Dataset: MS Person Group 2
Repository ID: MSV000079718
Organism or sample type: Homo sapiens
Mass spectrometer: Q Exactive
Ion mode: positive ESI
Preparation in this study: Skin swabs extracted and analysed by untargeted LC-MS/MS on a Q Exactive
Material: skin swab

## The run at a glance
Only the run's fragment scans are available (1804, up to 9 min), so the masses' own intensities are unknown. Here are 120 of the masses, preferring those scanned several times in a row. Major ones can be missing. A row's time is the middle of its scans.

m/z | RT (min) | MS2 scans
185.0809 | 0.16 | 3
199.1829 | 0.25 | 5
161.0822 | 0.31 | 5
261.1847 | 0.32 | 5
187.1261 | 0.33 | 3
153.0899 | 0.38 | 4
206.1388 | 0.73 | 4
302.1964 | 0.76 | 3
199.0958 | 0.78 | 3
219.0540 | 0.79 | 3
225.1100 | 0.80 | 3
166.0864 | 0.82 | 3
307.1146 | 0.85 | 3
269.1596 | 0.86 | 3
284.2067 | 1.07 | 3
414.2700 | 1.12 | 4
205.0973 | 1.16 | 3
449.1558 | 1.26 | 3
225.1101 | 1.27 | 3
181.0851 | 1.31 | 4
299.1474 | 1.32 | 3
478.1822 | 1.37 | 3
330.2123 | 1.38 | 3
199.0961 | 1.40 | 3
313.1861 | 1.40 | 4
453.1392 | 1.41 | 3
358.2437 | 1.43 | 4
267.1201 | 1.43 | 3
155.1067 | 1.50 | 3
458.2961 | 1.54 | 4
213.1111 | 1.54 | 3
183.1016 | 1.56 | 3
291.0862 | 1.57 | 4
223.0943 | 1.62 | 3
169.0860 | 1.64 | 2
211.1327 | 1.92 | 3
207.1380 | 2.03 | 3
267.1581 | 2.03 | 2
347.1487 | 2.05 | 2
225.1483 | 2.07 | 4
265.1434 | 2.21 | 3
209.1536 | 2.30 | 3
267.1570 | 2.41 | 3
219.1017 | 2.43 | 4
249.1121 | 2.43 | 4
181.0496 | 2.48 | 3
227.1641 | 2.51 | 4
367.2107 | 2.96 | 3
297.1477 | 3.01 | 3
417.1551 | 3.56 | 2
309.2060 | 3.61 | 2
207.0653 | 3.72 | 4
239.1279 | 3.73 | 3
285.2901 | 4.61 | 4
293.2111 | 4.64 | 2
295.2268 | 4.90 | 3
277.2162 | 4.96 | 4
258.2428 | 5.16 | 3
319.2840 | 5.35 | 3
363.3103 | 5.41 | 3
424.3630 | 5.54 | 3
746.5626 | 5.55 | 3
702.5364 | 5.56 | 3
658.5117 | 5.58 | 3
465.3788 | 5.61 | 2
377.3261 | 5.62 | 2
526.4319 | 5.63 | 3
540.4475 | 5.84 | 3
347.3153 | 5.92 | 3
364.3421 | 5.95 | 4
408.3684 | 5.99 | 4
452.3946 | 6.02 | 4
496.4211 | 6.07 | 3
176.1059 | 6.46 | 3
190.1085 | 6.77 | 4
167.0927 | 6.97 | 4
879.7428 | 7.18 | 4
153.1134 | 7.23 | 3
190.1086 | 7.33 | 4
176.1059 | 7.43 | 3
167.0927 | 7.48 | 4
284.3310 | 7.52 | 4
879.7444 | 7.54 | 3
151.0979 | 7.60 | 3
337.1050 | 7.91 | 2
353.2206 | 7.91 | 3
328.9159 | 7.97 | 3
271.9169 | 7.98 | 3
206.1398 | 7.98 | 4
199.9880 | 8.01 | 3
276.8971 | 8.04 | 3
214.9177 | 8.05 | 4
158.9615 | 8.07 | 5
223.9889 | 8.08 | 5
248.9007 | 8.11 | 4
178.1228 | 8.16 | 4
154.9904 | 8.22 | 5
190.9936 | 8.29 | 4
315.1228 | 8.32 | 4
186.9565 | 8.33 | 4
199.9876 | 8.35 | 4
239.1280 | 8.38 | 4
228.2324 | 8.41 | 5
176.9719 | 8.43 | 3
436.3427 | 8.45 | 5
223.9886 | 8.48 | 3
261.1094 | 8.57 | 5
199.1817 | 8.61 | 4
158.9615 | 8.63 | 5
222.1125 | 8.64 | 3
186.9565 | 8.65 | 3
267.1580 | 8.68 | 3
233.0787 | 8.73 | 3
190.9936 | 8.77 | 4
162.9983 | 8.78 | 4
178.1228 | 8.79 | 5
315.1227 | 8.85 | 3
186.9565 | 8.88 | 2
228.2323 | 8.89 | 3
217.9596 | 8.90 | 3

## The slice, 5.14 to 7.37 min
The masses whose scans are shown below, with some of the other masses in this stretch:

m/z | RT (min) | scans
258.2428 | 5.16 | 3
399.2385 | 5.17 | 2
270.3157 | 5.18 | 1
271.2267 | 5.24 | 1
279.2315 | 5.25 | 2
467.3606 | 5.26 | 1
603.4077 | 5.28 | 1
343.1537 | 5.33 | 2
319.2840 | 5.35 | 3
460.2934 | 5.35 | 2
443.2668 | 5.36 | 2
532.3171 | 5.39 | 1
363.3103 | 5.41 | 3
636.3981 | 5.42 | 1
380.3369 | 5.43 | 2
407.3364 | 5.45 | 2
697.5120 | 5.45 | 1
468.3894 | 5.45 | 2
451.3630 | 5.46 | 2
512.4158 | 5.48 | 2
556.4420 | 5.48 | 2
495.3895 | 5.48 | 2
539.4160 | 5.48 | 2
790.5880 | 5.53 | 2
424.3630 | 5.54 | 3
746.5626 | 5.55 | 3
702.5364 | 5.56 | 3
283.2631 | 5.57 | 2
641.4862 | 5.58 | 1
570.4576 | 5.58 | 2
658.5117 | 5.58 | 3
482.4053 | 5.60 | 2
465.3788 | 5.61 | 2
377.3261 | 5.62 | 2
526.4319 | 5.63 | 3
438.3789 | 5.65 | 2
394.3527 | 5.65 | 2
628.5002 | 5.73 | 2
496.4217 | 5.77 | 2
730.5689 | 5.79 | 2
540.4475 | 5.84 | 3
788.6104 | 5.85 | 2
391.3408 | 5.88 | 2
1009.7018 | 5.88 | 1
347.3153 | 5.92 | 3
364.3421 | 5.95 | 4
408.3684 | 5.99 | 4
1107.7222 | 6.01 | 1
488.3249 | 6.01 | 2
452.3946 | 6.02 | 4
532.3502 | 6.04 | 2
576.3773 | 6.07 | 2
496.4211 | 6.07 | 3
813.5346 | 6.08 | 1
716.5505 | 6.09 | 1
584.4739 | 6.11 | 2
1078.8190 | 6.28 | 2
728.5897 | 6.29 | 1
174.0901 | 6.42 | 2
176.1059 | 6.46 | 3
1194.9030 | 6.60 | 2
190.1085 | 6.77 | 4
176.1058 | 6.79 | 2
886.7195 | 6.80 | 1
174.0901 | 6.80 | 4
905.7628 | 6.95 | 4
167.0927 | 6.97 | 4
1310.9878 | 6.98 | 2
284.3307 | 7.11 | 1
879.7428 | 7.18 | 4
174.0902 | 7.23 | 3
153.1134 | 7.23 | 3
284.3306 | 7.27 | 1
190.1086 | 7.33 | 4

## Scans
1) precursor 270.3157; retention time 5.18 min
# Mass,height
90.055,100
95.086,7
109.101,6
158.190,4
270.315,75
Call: Composition C18H40N+; not identified further. Some main peaks are unassigned, so the spectrum may be mixed.

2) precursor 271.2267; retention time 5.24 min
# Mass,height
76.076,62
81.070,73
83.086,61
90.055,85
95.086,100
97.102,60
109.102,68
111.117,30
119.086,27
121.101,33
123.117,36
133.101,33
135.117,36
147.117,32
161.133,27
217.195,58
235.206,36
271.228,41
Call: Likely formula C16H30O3 ([M+H]+, ion C16H31O3+). Estimated probability 0.86.
Fragment ions:
271.228 C16H31O3+ (precursor)
235.206 C16H27O+ (loss of 2 H2O)
217.195 C16H25+ (loss of 3 H2O)
147.117 C11H15+
135.117 C10H15+
123.117 C9H15+
121.101 C9H13+
119.086 C9H11+
111.117 C8H15+
109.102 C8H13+
97.102 C7H13+
95.086 C7H11+
83.086 C6H11+
81.070 C6H9+

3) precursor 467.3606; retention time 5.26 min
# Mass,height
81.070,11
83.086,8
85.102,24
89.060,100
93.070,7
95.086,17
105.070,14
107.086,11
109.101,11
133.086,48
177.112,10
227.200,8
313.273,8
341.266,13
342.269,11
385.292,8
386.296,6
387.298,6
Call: Small ions: 109.101 C8H13+, 107.086 C8H11+, 105.070 C8H9+, 95.086 C7H11+, 93.070 C7H9+, 89.060 C4H9O2+, 85.102 C6H13+, 83.086 C6H11+, 81.070 C6H9+. Tentative formulas, best first: C23H52N2O5P+ 0.38. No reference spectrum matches.

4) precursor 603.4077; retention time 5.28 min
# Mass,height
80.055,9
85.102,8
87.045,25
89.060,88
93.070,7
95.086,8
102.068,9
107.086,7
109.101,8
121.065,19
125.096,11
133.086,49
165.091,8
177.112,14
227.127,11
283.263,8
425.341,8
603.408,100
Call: Likely formula C30H60O10 ([M+Na]+, ion C30H60NaO10+). This ion alone may not settle the call. Estimated probability 0.72.
Fragment ions:
603.408 C30H60NaO10+ (precursor)
283.263 C18H35O2+
227.127 C12H19O4+
177.112 C8H17O4+
165.091 C10H13O2+
125.096 C8H13O+
121.065 C8H9O+
109.101 C8H13+
107.086 C8H11+
95.086 C7H11+
93.070 C7H9+
89.060 C4H9O2+
87.045 C4H7O2+
85.102 C6H13+

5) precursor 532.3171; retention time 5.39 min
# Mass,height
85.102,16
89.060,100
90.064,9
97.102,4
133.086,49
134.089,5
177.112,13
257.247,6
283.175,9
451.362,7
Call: Small ions: 89.060 C4H9O2+, 85.102 C6H13+. Formula: undetermined. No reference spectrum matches.

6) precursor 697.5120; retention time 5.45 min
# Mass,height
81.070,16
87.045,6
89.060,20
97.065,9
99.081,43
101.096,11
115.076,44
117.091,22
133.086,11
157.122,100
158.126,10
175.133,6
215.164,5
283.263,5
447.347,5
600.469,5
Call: Tentative composition C36H73O12+. Estimated probability 0.56.
Fragment ions:
283.263 C18H35O2+
215.164 C12H23O3+
175.133 C9H19O3+
157.122 C9H17O2+
117.091 C6H13O2+
115.076 C6H11O2+
101.096 C6H13O+
99.081 C6H11O+
97.065 C6H9O+
89.060 C4H9O2+
87.045 C4H7O2+
81.070 C6H9+
Ranked candidates for C36H72O12 [M+H]+:
C=CCOCC(C)OCC(C)OCC(C)OCC(C)OCC(C)OCC(C)OCC(C)OCC(C)OCC(C)OCC(C)OCC(C)O (in silico) 0.12
none of these 0.88

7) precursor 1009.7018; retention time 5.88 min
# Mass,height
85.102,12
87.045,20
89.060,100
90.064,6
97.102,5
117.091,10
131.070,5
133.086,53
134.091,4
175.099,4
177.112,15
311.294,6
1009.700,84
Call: Small ions: 131.070 C6H11O3+, 117.091 C6H13O2+, 89.060 C4H9O2+, 87.045 C4H7O2+, 85.102 C6H13+. Formula: undetermined. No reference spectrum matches.

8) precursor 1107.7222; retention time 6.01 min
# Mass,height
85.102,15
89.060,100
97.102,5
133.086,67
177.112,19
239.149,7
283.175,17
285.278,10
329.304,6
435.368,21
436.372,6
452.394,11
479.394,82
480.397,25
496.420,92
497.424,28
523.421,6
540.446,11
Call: Small ions: 89.060 C4H9O2+, 85.102 C6H13+. Formula: undetermined. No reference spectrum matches.

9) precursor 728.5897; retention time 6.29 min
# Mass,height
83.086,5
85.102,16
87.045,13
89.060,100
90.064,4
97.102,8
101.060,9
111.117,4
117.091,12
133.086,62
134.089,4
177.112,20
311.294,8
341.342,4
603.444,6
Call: Tentatively CCCCCCCCCCCCCCCCCCOCCOCCOCCOCCOCCOCCOCCOCCOCCOCCO or a related isomer (C38H78O11, [M+NH4]+). Estimated probability 0.52.
Fragment ions:
341.342 C22H45O2+
311.294 C20H39O2+
117.091 C6H13O2+
111.117 C8H15+
101.060 C5H9O2+
97.102 C7H13+
87.045 C4H7O2+
85.102 C6H13+
83.086 C6H11+

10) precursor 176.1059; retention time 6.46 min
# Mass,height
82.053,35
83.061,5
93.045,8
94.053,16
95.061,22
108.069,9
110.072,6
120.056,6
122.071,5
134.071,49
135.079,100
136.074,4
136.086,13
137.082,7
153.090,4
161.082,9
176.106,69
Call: Small ions: 161.082 C8H9N4+, 137.082 C6H9N4+, 134.071 C7H8N3+, 122.071 C6H8N3+, 120.056 C6H6N3+, 110.072 C5H8N3+. Formula: undetermined. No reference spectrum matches.

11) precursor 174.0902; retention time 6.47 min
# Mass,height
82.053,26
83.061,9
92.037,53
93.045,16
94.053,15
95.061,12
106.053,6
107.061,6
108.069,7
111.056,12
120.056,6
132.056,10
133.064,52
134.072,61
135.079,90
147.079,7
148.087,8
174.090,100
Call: Small ions: 134.072 C7H8N3+, 132.056 C7H6N3+, 120.056 C6H6N3+, 107.061 C6H7N2+. Formula: undetermined. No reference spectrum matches.

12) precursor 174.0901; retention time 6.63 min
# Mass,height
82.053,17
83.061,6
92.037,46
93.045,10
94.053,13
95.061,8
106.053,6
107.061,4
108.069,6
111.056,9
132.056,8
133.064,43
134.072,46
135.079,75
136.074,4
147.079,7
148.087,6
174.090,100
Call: Small ions: 134.072 C7H8N3+, 132.056 C7H6N3+, 107.061 C6H7N2+. Formula: undetermined. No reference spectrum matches.

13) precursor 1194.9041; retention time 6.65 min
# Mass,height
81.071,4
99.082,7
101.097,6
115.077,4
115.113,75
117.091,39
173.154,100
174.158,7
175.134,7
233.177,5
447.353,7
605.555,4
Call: Small ions: 173.154 C10H21O2+, 117.091 C6H13O2+. Formula: undetermined. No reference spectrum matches.

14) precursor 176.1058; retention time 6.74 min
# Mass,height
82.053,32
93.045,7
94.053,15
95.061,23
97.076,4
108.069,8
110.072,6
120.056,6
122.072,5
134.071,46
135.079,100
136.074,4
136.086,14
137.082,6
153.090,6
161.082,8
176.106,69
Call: Small ions: 161.082 C8H9N4+, 137.082 C6H9N4+, 134.071 C7H8N3+, 122.072 C6H8N3+, 120.056 C6H6N3+, 110.072 C5H8N3+. Formula: undetermined. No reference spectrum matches.

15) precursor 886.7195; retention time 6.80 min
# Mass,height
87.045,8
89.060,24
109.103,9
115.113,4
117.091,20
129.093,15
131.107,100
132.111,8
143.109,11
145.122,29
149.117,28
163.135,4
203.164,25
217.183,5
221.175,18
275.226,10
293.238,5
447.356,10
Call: Small ions: 149.117 C7H17O3+, 145.122 C8H17O2+, 131.107 C7H15O2+, 117.091 C6H13O2+, 89.060 C4H9O2+. Formula: undetermined. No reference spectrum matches.

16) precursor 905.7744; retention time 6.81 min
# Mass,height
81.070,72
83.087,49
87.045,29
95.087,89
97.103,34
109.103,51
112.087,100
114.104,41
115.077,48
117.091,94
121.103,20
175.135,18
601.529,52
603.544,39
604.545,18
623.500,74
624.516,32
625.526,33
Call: Small ions: 117.091 C6H13O2+, 112.087 C5H10N3+, 81.070 C6H9+. Formula: undetermined. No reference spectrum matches.

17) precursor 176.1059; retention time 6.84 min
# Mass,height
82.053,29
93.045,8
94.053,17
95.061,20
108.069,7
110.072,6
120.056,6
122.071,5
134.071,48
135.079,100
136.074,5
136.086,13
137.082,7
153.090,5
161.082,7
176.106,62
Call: Small ions: 161.082 C8H9N4+, 137.082 C6H9N4+, 134.071 C7H8N3+, 120.056 C6H6N3+, 110.072 C5H8N3+. Formula: undetermined. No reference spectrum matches.

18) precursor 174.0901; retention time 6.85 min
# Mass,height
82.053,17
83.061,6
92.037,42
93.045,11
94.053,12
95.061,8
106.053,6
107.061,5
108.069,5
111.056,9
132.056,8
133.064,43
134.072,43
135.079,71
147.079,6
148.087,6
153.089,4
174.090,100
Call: Small ions: 134.072 C7H8N3+, 132.056 C7H6N3+, 107.061 C6H7N2+, 95.061 C5H7N2+. Formula: undetermined. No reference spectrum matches.

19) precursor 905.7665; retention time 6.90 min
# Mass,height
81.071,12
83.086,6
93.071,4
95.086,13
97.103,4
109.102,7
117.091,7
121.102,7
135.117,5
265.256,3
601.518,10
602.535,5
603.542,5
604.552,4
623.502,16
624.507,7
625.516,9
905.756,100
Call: Small ions: 135.117 C10H15+, 121.102 C9H13+, 117.091 C6H13O2+, 109.102 C8H13+, 95.086 C7H11+, 83.086 C6H11+, 81.071 C6H9+. Formula: undetermined. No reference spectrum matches.

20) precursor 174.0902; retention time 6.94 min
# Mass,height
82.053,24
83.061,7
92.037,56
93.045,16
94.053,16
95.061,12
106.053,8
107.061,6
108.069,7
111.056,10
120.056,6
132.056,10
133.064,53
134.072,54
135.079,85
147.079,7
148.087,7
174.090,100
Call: Small ions: 134.072 C7H8N3+, 132.056 C7H6N3+, 120.056 C6H6N3+, 107.061 C6H7N2+. Formula: undetermined. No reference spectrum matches.

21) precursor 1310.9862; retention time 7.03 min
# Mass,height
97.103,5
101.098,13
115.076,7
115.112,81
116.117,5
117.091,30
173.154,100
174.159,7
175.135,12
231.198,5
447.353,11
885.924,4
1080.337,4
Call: Small ions: 173.154 C10H21O2+, 117.091 C6H13O2+, 115.112 C7H15O+. Formula: undetermined. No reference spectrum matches.

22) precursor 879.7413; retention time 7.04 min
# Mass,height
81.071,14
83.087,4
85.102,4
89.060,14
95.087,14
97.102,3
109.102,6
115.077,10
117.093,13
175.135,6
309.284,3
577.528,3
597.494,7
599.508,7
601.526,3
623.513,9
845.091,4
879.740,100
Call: Composition C55H100NaO6+; not identified further. This scan alone may not settle the call.

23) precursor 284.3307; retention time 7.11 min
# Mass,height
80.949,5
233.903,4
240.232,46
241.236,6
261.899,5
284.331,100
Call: Reads as inorganic or metal-containing ion. This scan alone may not settle the call. Estimated probability 0.78.

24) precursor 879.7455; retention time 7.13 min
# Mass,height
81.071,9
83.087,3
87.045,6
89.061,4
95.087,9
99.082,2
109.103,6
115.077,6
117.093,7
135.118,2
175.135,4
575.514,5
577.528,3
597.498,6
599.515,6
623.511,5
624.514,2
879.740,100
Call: Composition C55H100NaO6+; not identified further. This scan alone may not settle the call.

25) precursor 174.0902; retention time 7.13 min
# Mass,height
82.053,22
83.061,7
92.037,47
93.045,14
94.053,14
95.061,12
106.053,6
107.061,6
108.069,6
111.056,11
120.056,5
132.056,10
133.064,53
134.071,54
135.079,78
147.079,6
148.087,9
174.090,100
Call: Small ions: 134.071 C7H8N3+, 132.056 C7H6N3+, 120.056 C6H6N3+, 107.061 C6H7N2+. Formula: undetermined. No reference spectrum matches.

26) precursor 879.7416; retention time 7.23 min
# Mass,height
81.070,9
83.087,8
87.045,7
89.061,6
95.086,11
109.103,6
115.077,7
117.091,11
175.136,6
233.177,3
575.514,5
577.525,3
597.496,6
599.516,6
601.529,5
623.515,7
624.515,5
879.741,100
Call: Composition C55H100NaO6+; not identified further. This scan alone may not settle the call.

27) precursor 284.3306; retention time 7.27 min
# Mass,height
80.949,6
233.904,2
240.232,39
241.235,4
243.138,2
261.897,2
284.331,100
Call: Tentative composition C19H42N+. This scan alone may not settle the call.

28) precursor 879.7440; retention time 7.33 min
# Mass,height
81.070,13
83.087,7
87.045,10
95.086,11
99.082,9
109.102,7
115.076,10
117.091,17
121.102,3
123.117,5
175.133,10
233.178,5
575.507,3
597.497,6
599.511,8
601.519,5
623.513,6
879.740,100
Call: Tentative composition C57H99O6+.
Fragment ions:
879.740 C57H99O6+ (precursor)
601.519 C39H69O4+
175.133 C9H19O3+
123.117 C9H15+
117.091 C6H13O2+
115.076 C6H11O2+
95.086 C7H11+
87.045 C4H7O2+
81.070 C6H9+

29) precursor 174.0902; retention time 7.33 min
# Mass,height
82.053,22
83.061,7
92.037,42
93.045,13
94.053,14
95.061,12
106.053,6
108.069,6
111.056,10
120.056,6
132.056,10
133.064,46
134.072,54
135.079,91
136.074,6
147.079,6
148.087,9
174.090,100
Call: Small ions: 134.072 C7H8N3+, 132.056 C7H6N3+, 120.056 C6H6N3+. Formula: undetermined. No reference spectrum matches.

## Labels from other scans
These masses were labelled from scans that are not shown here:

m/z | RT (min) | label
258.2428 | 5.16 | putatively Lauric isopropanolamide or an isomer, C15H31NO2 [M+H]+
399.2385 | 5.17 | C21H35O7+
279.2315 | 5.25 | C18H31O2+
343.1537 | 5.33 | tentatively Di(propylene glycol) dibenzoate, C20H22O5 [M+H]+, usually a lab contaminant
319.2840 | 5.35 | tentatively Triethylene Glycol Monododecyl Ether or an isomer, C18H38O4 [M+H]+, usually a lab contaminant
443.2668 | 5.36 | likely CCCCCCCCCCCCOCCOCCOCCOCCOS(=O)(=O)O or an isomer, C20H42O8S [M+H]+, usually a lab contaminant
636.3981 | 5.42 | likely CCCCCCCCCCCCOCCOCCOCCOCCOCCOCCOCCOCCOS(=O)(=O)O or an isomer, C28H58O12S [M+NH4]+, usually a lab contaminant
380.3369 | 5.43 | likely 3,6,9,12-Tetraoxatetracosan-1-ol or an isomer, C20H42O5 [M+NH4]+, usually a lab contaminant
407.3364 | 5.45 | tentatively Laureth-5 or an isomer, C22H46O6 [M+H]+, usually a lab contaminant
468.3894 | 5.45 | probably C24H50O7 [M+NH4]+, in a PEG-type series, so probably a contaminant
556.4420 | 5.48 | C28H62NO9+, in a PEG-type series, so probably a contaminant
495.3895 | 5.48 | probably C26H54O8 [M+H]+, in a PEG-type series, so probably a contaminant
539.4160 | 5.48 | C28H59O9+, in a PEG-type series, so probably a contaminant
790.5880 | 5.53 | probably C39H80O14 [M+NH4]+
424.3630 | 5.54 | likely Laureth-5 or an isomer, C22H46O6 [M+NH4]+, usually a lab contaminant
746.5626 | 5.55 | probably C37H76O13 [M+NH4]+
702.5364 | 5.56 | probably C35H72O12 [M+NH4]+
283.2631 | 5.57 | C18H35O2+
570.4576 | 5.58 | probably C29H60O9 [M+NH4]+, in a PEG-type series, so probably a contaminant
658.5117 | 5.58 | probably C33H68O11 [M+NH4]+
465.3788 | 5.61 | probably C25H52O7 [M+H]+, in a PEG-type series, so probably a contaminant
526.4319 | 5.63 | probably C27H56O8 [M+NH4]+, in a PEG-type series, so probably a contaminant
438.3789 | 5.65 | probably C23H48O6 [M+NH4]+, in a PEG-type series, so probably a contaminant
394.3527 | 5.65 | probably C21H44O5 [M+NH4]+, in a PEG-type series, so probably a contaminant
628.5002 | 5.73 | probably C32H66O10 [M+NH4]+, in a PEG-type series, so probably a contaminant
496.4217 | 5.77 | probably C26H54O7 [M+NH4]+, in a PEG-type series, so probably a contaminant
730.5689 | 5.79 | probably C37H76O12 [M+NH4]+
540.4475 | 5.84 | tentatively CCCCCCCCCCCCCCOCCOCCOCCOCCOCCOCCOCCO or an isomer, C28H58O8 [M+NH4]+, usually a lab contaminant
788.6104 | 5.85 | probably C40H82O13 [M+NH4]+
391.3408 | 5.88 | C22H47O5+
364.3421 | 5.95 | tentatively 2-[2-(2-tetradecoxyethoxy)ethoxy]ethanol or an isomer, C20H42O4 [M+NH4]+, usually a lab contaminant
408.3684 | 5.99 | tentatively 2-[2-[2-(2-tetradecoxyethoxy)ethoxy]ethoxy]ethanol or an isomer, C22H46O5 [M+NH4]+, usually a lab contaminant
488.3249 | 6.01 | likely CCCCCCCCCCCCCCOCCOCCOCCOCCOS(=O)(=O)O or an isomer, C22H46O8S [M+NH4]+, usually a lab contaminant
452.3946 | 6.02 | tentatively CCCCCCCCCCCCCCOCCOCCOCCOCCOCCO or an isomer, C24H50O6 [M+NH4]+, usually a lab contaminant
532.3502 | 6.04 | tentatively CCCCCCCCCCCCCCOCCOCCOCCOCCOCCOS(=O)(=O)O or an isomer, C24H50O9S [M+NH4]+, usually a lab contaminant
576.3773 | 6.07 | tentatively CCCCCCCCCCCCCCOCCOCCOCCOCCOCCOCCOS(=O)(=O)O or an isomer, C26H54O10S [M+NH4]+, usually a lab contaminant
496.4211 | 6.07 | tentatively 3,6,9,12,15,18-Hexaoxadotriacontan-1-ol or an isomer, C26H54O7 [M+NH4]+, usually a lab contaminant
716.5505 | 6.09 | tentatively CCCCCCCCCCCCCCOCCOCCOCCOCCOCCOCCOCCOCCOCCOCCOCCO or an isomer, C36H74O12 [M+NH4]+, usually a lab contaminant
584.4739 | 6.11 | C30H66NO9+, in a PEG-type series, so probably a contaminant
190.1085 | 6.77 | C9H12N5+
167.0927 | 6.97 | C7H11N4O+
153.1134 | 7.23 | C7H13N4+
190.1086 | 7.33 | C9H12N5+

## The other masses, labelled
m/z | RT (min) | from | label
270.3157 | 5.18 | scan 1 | probably C18H40N+ (the spectrum may be mixed)
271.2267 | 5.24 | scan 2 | probably C16H30O3 [M+H]+
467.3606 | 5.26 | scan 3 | not assigned
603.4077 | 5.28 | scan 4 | probably C30H60O10 [M+Na]+
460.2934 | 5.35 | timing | probably [M+NH4]+ of the molecule that gives 443.2668 (likely CCCCCCCCCCCCOCCOCCOCCOCCOS(=O)(=O)O or an isomer), usually a lab contaminant
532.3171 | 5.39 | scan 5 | not assigned
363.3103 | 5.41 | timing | probably [M+H]+ of the molecule that gives 380.3369 (likely 3,6,9,12-Tetraoxatetracosan-1-ol or an isomer), usually a lab contaminant
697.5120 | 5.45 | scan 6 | tentatively C36H73O12+
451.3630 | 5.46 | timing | probably [M+H]+ of the molecule that gives 468.3894 (C24H50O7), in a PEG-type series, so probably a contaminant
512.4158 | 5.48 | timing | probably [M+NH4]+ of the molecule that gives 495.3895 (C26H54O8), in a PEG-type series, so probably a contaminant
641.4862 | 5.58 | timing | probably [M+H]+ of the molecule that gives 658.5117 (C33H68O11)
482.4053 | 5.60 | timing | probably [M+NH4]+ of the molecule that gives 465.3788 (C25H52O7), in a PEG-type series, so probably a contaminant
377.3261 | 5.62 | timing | probably [M+H]+ of the molecule that gives 394.3527 (C21H44O5), in a PEG-type series, so probably a contaminant
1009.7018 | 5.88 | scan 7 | not assigned
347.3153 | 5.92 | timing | probably [M+H]+ of the molecule that gives 364.3421 (tentatively 2-[2-(2-tetradecoxyethoxy)ethoxy]ethanol or an isomer), usually a lab contaminant
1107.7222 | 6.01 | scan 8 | not assigned
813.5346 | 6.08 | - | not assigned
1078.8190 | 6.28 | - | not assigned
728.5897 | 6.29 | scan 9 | tentatively CCCCCCCCCCCCCCCCCCOCCOCCOCCOCCOCCOCCOCCOCCOCCOCCO or an isomer, C38H78O11 [M+NH4]+, usually a lab contaminant
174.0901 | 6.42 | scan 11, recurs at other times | not assigned (perhaps background, or a peak's tail)
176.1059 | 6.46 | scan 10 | not assigned
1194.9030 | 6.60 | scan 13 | not assigned
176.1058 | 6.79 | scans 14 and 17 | not assigned
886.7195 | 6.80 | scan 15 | not assigned
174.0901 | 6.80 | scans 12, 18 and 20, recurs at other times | not assigned (perhaps background, or a peak's tail)
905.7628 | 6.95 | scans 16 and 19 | not assigned
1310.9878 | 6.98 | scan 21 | not assigned
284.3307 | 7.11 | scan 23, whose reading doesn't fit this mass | not assigned
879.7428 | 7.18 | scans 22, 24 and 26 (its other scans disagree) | probably C55H100NaO6+
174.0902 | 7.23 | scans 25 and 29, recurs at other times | not assigned (perhaps background, or a peak's tail)
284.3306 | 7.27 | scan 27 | tentatively C19H42N+

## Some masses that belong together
- At 5.36 min, 2 masses probably come from one molecule, likely CCCCCCCCCCCCOCCOCCOCCOCCOS(=O)(=O)O or an isomer (C20H42O8S), usually a lab contaminant: 443.2668 [M+H]+ and 460.2934 [M+NH4]+.
- At 5.43 min, 2 masses probably come from one molecule, likely 3,6,9,12-Tetraoxatetracosan-1-ol or an isomer (C20H42O5), usually a lab contaminant: 380.3369 [M+NH4]+ and 363.3103 [M+H]+.
- At 5.45 min, 2 masses probably come from one molecule, C24H50O7, in a PEG-type series, so probably a contaminant: 468.3894 [M+NH4]+ and 451.3630 [M+H]+.
- At 5.48 min, 2 masses probably come from one molecule, C26H54O8, in a PEG-type series, so probably a contaminant: 495.3895 [M+H]+ and 512.4158 [M+NH4]+.
- At 5.58 min, 2 masses probably come from one molecule, C33H68O11: 658.5117 [M+NH4]+ and 641.4862 [M+H]+.
- At 5.61 min, 2 masses probably come from one molecule, C25H52O7, in a PEG-type series, so probably a contaminant: 465.3788 [M+H]+ and 482.4053 [M+NH4]+.
- At 5.65 min, 2 masses probably come from one molecule, C21H44O5, in a PEG-type series, so probably a contaminant: 394.3527 [M+NH4]+ and 377.3261 [M+H]+.
- At 5.95 min, 2 masses probably come from one molecule, tentatively 2-[2-(2-tetradecoxyethoxy)ethoxy]ethanol or an isomer (C20H42O4), usually a lab contaminant: 364.3421 [M+NH4]+ and 347.3153 [M+H]+.